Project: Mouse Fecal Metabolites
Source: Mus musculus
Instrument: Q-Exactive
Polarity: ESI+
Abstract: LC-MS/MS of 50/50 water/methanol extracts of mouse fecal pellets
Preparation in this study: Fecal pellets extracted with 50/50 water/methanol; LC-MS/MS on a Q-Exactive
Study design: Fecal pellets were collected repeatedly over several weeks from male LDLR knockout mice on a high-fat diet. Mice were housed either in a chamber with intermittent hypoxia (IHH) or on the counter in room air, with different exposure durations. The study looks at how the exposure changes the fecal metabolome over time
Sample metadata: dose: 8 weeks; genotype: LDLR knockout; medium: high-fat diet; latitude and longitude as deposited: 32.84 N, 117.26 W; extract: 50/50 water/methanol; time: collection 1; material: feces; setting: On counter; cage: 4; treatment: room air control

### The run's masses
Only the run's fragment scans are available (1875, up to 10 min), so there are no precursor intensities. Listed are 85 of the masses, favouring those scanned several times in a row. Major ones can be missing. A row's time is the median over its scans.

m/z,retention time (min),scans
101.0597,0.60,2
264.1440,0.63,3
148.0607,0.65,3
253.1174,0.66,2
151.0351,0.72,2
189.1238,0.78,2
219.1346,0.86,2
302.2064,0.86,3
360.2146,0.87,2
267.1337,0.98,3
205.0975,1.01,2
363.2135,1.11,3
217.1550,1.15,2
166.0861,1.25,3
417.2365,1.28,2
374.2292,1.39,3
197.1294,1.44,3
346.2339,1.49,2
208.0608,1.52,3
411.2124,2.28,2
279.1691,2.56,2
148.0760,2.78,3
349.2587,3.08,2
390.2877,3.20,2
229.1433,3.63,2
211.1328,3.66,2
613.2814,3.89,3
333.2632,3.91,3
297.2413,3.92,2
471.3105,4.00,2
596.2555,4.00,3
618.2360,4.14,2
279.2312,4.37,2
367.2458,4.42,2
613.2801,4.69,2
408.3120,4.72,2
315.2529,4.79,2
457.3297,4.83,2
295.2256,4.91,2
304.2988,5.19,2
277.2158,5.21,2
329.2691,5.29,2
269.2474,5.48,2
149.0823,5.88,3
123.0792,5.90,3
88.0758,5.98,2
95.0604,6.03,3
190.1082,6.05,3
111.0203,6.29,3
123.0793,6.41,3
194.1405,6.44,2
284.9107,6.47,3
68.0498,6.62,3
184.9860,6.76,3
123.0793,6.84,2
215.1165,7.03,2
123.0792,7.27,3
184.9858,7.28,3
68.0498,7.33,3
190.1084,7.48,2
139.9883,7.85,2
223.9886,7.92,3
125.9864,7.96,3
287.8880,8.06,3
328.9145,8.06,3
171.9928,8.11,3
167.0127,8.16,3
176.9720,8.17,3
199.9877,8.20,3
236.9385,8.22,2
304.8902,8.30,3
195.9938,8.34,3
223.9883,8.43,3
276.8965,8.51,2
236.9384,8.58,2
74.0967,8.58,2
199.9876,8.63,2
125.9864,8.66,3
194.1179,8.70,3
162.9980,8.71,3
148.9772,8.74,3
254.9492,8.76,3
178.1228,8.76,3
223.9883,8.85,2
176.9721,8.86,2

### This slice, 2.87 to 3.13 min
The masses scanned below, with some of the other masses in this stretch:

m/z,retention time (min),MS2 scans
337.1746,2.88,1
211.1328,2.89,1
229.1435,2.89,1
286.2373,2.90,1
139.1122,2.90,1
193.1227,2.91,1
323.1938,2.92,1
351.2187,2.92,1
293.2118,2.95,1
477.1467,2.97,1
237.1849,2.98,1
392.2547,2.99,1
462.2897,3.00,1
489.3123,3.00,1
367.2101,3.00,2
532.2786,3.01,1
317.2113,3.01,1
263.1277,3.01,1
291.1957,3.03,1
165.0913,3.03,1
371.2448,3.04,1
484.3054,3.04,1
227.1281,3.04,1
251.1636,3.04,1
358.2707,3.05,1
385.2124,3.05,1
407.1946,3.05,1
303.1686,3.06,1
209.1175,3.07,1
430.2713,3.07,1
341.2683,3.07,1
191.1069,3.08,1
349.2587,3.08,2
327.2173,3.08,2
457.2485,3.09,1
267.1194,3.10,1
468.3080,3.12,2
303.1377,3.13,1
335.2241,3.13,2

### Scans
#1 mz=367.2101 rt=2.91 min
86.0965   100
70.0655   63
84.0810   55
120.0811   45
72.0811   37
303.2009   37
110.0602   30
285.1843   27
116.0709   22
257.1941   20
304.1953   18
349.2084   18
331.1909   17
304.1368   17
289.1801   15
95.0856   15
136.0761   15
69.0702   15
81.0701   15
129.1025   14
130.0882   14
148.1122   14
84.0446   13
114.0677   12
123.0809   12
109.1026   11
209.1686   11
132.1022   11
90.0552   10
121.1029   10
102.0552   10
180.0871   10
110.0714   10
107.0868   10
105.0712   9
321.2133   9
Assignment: Precursor loses 2 H2O to 331.1909. Fragments with one fitting formula: 148.1122 C10H14N+, 120.0811 C8H10N+, 116.0709 C5H10NO2+, 109.1026 C8H13+, 107.0868 C8H11+, 105.0712 C8H9+, 102.0552 C4H8NO2+, 95.0856 C7H11+, 90.0552 C3H8NO2+, 86.0965 C5H12N+, 84.0810 C5H10N+, 84.0446 C4H6NO+, 81.0701 C6H9+, 72.0811 C4H10N+, 70.0655 C4H8N+, 69.0702 C5H9+.

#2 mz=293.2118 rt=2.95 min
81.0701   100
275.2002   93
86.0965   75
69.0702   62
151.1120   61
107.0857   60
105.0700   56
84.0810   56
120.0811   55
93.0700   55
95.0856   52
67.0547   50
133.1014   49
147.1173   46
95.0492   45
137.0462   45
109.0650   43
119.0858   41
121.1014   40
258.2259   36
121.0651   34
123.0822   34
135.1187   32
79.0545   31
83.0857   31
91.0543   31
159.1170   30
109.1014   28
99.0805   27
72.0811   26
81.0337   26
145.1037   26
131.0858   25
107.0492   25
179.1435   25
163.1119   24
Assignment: Precursor loses H2O to 275.2002. Fragments with one fitting formula: 159.1170 C12H15+, 147.1173 C11H15+, 133.1014 C10H13+, 131.0858 C10H11+, 119.0858 C9H11+, 109.1014 C8H13+, 107.0857 C8H11+, 105.0700 C8H9+, 95.0856 C7H11+, 93.0700 C7H9+, 91.0543 C7H7+, 86.0965 C5H12N+, 84.0810 C5H10N+, 83.0857 C6H11+, 81.0701 C6H9+, 79.0545 C6H7+, 72.0811 C4H10N+, 69.0702 C5H9+, 67.0547 C5H7+.

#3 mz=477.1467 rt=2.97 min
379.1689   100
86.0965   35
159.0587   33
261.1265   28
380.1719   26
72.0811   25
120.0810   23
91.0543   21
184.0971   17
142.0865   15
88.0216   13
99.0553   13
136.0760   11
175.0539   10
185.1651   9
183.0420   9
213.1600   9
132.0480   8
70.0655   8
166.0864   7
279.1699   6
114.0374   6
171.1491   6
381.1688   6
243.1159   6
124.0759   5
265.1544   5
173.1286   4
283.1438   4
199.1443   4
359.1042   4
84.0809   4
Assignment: Likely formula C19H29N2O8PS ([M+H]+, ion C19H30N2O8PS+). (p = 0.97). Class: Carboxylic acids and derivatives.
Peak formulas, by exact mass:
- 379.1689 = C19H27N2O4S+ (H3PO4 lost)
- 213.1600 = C11H21N2O2+
- 199.1443 = C10H19N2O2+
- 185.1651 = C10H21N2O+
- 184.0971 = C9H14NO3+
- 173.1286 = C8H17N2O2+
- 171.1491 = C9H19N2O+
- 166.0864 = C9H12NO2+
- 159.0587 = C6H11N2OS+
- 142.0865 = C7H12NO2+
- 136.0760 = C8H10NO+
- 132.0480 = C5H10NOS+
- 124.0759 = C7H10NO+
- 120.0810 = C8H10N+
- 114.0374 = C5H8NS+
- 99.0553 = C4H7N2O+
- 91.0543 = C7H7+
- 88.0216 = C3H6NS+
- 86.0965 = C5H12N+
- 84.0809 = C5H10N+
- 72.0811 = C4H10N+
- 70.0655 = C4H8N+
Possible structures for C19H29N2O8PS [M+H]+ (probability):
- CC(C)(COP(=O)(O)O)C(O)C(=O)NCCC(=O)NCCSC(=O)Cc1ccccc1 (in silico): 0.22
- other: 0.78

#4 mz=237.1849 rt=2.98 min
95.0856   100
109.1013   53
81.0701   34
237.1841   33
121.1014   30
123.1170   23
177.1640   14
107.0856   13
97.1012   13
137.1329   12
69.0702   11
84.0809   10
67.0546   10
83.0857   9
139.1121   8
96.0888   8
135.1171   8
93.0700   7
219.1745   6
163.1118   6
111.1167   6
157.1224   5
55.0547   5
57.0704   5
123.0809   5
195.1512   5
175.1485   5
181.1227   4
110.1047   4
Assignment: Precursor loses C2H4O2 to 177.1640. Fragments with one fitting formula: 137.1329 C10H17+, 135.1171 C10H15+, 123.1170 C9H15+, 111.1167 C8H15+, 109.1013 C8H13+, 107.0856 C8H11+, 97.1012 C7H13+, 95.0856 C7H11+, 93.0700 C7H9+, 83.0857 C6H11+, 81.0701 C6H9+, 69.0702 C5H9+, 67.0546 C5H7+, 57.0704 C4H9+, 55.0547 C4H7+.

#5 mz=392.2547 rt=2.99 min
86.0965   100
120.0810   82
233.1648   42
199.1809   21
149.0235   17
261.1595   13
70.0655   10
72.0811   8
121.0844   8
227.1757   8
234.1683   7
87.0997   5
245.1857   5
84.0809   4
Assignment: Likely formula C21H33N3O4 ([M+H]+, ion C21H34N3O4+). (p = 0.95). Class: Polypeptides.
Peak formulas, by exact mass:
- 261.1595 = C15H21N2O2+
- 245.1857 = C12H25N2O3+
- 233.1648 = C14H21N2O+
- 227.1757 = C12H23N2O2+
- 199.1809 = C11H23N2O+
- 149.0235 = C8H5O3+
- 120.0810 = C8H10N+
- 86.0965 = C5H12N+
- 84.0809 = C5H10N+
- 72.0811 = C4H10N+
- 70.0655 = C4H8N+
Possible structures for C21H33N3O4 [M+H]+ (probability):
- Leu-Leu-Phe, CC(C)CC(N)C(=O)NC(CC(C)C)C(=O)NC(Cc1ccccc1)C(=O)O: 0.14
- Ile-Leu-Phe, CCC(C)C(N)C(=O)NC(CC(C)C)C(=O)NC(Cc1ccccc1)C(=O)O: 0.05
- Ile-Ile-Phe, CCC(C)C(N)C(=O)NC(C(=O)NC(Cc1ccccc1)C(=O)O)C(C)CC: 0.04
- Leu-Ile-Phe, CCC(C)C(NC(=O)C(N)CC(C)C)C(=O)NC(Cc1ccccc1)C(=O)O: 0.03
- other: 0.74

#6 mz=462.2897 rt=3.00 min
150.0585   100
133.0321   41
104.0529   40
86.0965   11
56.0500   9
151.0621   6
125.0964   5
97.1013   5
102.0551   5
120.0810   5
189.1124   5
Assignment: Ion formula probably C23H44NO6S+. (p = 0.72).
Peak formulas, by exact mass:
- 189.1124 = C9H17O4+
- 150.0585 = C5H12NO2S+
- 133.0321 = C5H9O2S+
- 125.0964 = C8H13O+
- 120.0810 = C8H10N+
- 104.0529 = C4H10NS+
- 102.0551 = C4H8NO2+
- 97.1013 = C7H13+
- 86.0965 = C5H12N+
- 56.0500 = C3H6N+

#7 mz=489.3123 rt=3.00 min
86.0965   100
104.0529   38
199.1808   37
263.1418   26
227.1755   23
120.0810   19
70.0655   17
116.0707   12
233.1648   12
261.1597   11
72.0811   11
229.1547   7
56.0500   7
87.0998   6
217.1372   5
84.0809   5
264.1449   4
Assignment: Ion formula probably C23H45N4O5S+. (p = 0.76).
Peak formulas, by exact mass:
- 261.1597 = C15H21N2O2+
- 233.1648 = C14H21N2O+
- 229.1547 = C11H21N2O3+
- 227.1755 = C12H23N2O2+
- 217.1372 = C10H21N2OS+
- 199.1808 = C11H23N2O+
- 120.0810 = C8H10N+
- 116.0707 = C5H10NO2+
- 104.0529 = C4H10NS+
- 86.0965 = C5H12N+
- 84.0809 = C5H10N+
- 72.0811 = C4H10N+
- 70.0655 = C4H8N+
- 56.0500 = C3H6N+

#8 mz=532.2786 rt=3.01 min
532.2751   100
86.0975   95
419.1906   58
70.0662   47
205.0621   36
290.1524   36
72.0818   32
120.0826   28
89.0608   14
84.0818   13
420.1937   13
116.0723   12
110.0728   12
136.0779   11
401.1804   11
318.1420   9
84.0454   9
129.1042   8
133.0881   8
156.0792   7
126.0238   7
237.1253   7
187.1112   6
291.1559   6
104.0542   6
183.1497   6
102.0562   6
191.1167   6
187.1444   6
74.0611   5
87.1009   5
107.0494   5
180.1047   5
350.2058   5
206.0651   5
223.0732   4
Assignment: Ion formula probably C26H38N5O7+. This spectrum alone may not be enough to confirm it. (p = 0.63).
Peak formulas, by exact mass:
- 532.2751 = C26H38N5O7+ precursor
- 419.1906 = C20H27N4O6+
- 401.1804 = C20H25N4O5+
- 318.1420 = C11H20N5O6+
- 237.1253 = C12H17N2O3+
- 223.0732 = C10H11N2O4+
- 205.0621 = C10H9N2O3+
- 187.1444 = C9H19N2O2+
- 187.1112 = C13H15O+
- 183.1497 = C10H19N2O+
- 107.0494 = C7H7O+
- 102.0562 = C4H8NO2+
- 86.0975 = C5H12N+
- 84.0818 = C5H10N+
- 84.0454 = C4H6NO+
- 74.0611 = C3H8NO+
- 72.0818 = C4H10N+
- 70.0662 = C4H8N+

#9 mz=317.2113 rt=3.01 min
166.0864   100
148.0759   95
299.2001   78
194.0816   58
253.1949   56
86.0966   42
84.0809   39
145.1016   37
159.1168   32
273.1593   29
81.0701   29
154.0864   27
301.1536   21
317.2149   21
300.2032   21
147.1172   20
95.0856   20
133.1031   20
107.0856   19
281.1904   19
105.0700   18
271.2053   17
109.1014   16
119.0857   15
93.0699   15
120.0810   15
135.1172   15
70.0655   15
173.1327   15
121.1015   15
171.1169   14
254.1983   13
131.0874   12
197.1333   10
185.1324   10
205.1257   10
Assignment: Precursor loses H2O to 299.2001, 2 H2O to 281.1904, CH2O2 to 271.2053, CH2O2 + H2O to 253.1949. Fragments with one fitting formula: 173.1327 C13H17+, 171.1169 C13H15+, 159.1168 C12H15+, 147.1172 C11H15+, 145.1016 C11H13+, 135.1172 C10H15+, 119.0857 C9H11+, 109.1014 C8H13+, 107.0856 C8H11+, 105.0700 C8H9+, 95.0856 C7H11+, 93.0699 C7H9+, 86.0966 C5H12N+, 84.0809 C5H10N+, 81.0701 C6H9+, 70.0655 C4H8N+.

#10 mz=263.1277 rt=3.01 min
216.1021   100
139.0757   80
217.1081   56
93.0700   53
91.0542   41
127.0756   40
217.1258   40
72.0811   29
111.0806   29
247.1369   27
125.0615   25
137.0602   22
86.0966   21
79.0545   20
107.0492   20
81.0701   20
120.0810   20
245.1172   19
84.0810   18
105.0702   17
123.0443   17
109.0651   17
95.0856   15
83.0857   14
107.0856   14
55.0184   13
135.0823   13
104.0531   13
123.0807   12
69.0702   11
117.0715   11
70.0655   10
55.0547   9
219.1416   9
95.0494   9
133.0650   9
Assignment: Precursor loses H2O to 245.1172, C6H10O4 to 117.0715. Fragments with one fitting formula: 120.0810 C8H10N+, 107.0856 C8H11+, 105.0702 C8H9+, 95.0856 C7H11+, 93.0700 C7H9+, 91.0542 C7H7+, 86.0966 C5H12N+, 84.0810 C5H10N+, 83.0857 C6H11+, 81.0701 C6H9+, 79.0545 C6H7+, 72.0811 C4H10N+, 70.0655 C4H8N+, 69.0702 C5H9+, 55.0547 C4H7+, 55.0184 C3H3O+.

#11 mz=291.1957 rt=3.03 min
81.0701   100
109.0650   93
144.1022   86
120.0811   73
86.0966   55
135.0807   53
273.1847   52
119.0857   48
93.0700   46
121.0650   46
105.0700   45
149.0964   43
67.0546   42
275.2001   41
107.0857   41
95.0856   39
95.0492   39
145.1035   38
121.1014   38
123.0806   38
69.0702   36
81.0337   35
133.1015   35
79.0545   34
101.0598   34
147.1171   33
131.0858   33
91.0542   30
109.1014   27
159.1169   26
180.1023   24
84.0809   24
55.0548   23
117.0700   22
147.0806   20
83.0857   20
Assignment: Precursor loses H2O to 273.1847. Fragments with one fitting formula: 159.1169 C12H15+, 147.1171 C11H15+, 133.1015 C10H13+, 131.0858 C10H11+, 119.0857 C9H11+, 117.0700 C9H9+, 109.1014 C8H13+, 107.0857 C8H11+, 105.0700 C8H9+, 95.0856 C7H11+, 93.0700 C7H9+, 91.0542 C7H7+, 86.0966 C5H12N+, 84.0809 C5H10N+, 83.0857 C6H11+, 81.0701 C6H9+, 79.0545 C6H7+, 69.0702 C5H9+, 67.0546 C5H7+, 55.0548 C4H7+.

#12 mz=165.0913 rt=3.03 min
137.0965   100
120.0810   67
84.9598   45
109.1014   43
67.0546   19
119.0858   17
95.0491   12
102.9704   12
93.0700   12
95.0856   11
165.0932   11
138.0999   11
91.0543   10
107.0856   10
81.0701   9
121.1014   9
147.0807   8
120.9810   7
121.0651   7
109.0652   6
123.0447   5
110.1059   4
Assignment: Precursor loses CO to 137.0965, CH2O2 to 119.0858. Fragments with one fitting formula: 120.0810 C8H10N+, 119.0858 C9H11+, 109.1014 C8H13+, 107.0856 C8H11+, 95.0856 C7H11+, 93.0700 C7H9+, 91.0543 C7H7+, 81.0701 C6H9+, 67.0546 C5H7+.

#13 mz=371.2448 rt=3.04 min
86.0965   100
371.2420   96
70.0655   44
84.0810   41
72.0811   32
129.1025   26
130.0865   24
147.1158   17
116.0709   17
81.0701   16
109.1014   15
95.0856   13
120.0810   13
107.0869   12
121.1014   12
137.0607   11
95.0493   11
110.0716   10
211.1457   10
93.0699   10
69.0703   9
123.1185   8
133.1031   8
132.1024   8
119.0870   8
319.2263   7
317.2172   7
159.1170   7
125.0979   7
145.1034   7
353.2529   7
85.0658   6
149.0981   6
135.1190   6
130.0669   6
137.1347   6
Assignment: Fragments with one fitting formula: 159.1170 C12H15+, 120.0810 C8H10N+, 116.0709 C5H10NO2+, 109.1014 C8H13+, 107.0869 C8H11+, 95.0856 C7H11+, 93.0699 C7H9+, 86.0965 C5H12N+, 85.0658 C5H9O+, 84.0810 C5H10N+, 81.0701 C6H9+, 72.0811 C4H10N+, 70.0655 C4H8N+, 69.0703 C5H9+.

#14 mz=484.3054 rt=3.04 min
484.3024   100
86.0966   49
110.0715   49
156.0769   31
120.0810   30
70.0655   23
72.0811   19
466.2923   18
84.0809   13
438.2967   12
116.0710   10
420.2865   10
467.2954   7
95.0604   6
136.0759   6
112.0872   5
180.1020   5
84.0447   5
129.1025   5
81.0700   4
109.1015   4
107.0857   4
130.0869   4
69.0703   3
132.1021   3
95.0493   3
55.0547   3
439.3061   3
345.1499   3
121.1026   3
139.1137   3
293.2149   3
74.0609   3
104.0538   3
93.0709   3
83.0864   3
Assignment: Ion formula probably C24H42N3O7+. This scan alone may not settle the call. (p = 0.69).
Peak formulas, by exact mass:
- 484.3024 = C24H42N3O7+ precursor
- 466.2923 = C24H40N3O6+ (H2O lost)
- 438.2967 = C23H40N3O5+ (CH2O2 lost)
- 420.2865 = C23H38N3O4+ (CH2O2 + H2O lost)
- 180.1020 = C10H14NO2+
- 156.0769 = C6H10N3O2+
- 136.0759 = C8H10NO+
- 132.1021 = C6H14NO2+
- 130.0869 = C6H12NO2+
- 129.1025 = C6H13N2O+
- 120.0810 = C8H10N+
- 116.0710 = C5H10NO2+
- 112.0872 = C5H10N3+
- 110.0715 = C5H8N3+
- 109.1015 = C8H13+
- 107.0857 = C8H11+
- 95.0604 = C5H7N2+
- 95.0493 = C6H7O+
- 93.0709 = C7H9+
- 86.0966 = C5H12N+
- 84.0809 = C5H10N+
- 84.0447 = C4H6NO+
- 83.0864 = C6H11+
- 81.0700 = C6H9+
- 74.0609 = C3H8NO+
- 72.0811 = C4H10N+
- 70.0655 = C4H8N+
- 69.0703 = C5H9+
- 55.0547 = C4H7+

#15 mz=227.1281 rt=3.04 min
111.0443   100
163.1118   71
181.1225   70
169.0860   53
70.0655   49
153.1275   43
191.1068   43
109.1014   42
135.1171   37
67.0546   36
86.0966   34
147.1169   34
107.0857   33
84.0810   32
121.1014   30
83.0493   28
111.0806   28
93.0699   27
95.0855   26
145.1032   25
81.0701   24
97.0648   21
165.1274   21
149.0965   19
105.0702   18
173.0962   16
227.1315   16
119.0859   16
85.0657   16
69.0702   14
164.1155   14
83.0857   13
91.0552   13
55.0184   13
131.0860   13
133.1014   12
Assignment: Precursor loses 2 H2O to 191.1068, CH2O2 to 181.1225, CH2O2 + H2O to 163.1118, C2H2O3 to 153.1275. Fragments with one fitting formula: 147.1169 C11H15+, 135.1171 C10H15+, 133.1014 C10H13+, 119.0859 C9H11+, 109.1014 C8H13+, 107.0857 C8H11+, 105.0702 C8H9+, 95.0855 C7H11+, 93.0699 C7H9+, 91.0552 C7H7+, 86.0966 C5H12N+, 85.0657 C5H9O+, 84.0810 C5H10N+, 83.0857 C6H11+, 81.0701 C6H9+, 70.0655 C4H8N+, 69.0702 C5H9+, 67.0546 C5H7+, 55.0184 C3H3O+.

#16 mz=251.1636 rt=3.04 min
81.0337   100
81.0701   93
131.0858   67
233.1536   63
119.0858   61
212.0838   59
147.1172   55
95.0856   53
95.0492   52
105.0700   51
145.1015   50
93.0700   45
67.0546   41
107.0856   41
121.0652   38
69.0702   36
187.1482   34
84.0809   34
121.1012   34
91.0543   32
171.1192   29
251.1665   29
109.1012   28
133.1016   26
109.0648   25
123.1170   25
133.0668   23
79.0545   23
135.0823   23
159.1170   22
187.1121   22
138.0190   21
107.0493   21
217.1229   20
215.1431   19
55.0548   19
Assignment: Precursor loses H2O to 233.1536, 2 H2O to 215.1431, CH2O2 + H2O to 187.1482. Fragments with one fitting formula: 159.1170 C12H15+, 147.1172 C11H15+, 145.1015 C11H13+, 133.1016 C10H13+, 131.0858 C10H11+, 123.1170 C9H15+, 119.0858 C9H11+, 109.1012 C8H13+, 107.0856 C8H11+, 105.0700 C8H9+, 95.0856 C7H11+, 93.0700 C7H9+, 91.0543 C7H7+, 84.0809 C5H10N+, 81.0701 C6H9+, 79.0545 C6H7+, 69.0702 C5H9+, 67.0546 C5H7+, 55.0548 C4H7+.

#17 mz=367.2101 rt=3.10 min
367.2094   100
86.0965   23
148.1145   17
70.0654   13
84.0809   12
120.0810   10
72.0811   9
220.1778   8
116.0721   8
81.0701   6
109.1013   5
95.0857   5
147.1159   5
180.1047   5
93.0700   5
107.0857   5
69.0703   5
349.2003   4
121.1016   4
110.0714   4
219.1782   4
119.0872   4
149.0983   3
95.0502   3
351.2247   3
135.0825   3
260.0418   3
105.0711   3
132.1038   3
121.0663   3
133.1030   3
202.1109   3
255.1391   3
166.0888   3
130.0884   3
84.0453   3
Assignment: Precursor loses H2O to 349.2003. Fragments with one fitting formula: 120.0810 C8H10N+, 116.0721 C5H10NO2+, 109.1013 C8H13+, 107.0857 C8H11+, 105.0711 C8H9+, 95.0857 C7H11+, 95.0502 C6H7O+, 93.0700 C7H9+, 86.0965 C5H12N+, 84.0809 C5H10N+, 84.0453 C4H6NO+, 81.0701 C6H9+, 72.0811 C4H10N+, 70.0654 C4H8N+, 69.0703 C5H9+.

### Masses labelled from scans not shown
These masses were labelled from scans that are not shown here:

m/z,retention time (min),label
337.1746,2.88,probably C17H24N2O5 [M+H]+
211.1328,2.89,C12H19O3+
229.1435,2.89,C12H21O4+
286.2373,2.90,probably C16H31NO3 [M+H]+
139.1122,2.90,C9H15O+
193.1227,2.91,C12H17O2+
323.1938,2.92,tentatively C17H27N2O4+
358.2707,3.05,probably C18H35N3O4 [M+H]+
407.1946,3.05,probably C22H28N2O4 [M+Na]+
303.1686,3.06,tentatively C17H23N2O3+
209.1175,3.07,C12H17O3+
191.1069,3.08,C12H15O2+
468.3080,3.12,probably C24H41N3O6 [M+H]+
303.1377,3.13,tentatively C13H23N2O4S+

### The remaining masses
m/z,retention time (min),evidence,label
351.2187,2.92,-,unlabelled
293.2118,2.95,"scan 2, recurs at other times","unlabelled (perhaps background, or a peak's tail)"
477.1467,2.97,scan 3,probably C19H29N2O8PS [M+H]+
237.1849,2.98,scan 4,unlabelled
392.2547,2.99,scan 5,probably C21H33N3O4 [M+H]+
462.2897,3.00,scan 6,tentatively C23H44NO6S+
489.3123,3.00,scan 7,tentatively C23H45N4O5S+
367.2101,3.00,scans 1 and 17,unlabelled
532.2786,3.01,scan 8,tentatively C26H38N5O7+
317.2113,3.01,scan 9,unlabelled
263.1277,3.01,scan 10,unlabelled
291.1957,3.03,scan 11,unlabelled
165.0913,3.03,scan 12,unlabelled
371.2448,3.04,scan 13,unlabelled
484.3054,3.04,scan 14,tentatively C24H42N3O7+
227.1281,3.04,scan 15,unlabelled
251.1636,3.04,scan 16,unlabelled
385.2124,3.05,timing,probably [M+H]+ of the molecule that gives 407.1946 (C22H28N2O4)
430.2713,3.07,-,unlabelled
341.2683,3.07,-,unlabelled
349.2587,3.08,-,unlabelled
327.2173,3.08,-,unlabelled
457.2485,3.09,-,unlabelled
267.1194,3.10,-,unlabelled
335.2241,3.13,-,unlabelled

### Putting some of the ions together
- At 3.05 min, 2 masses probably come from one molecule, C22H28N2O4: 407.1946 [M+Na]+ and 385.2124 [M+H]+.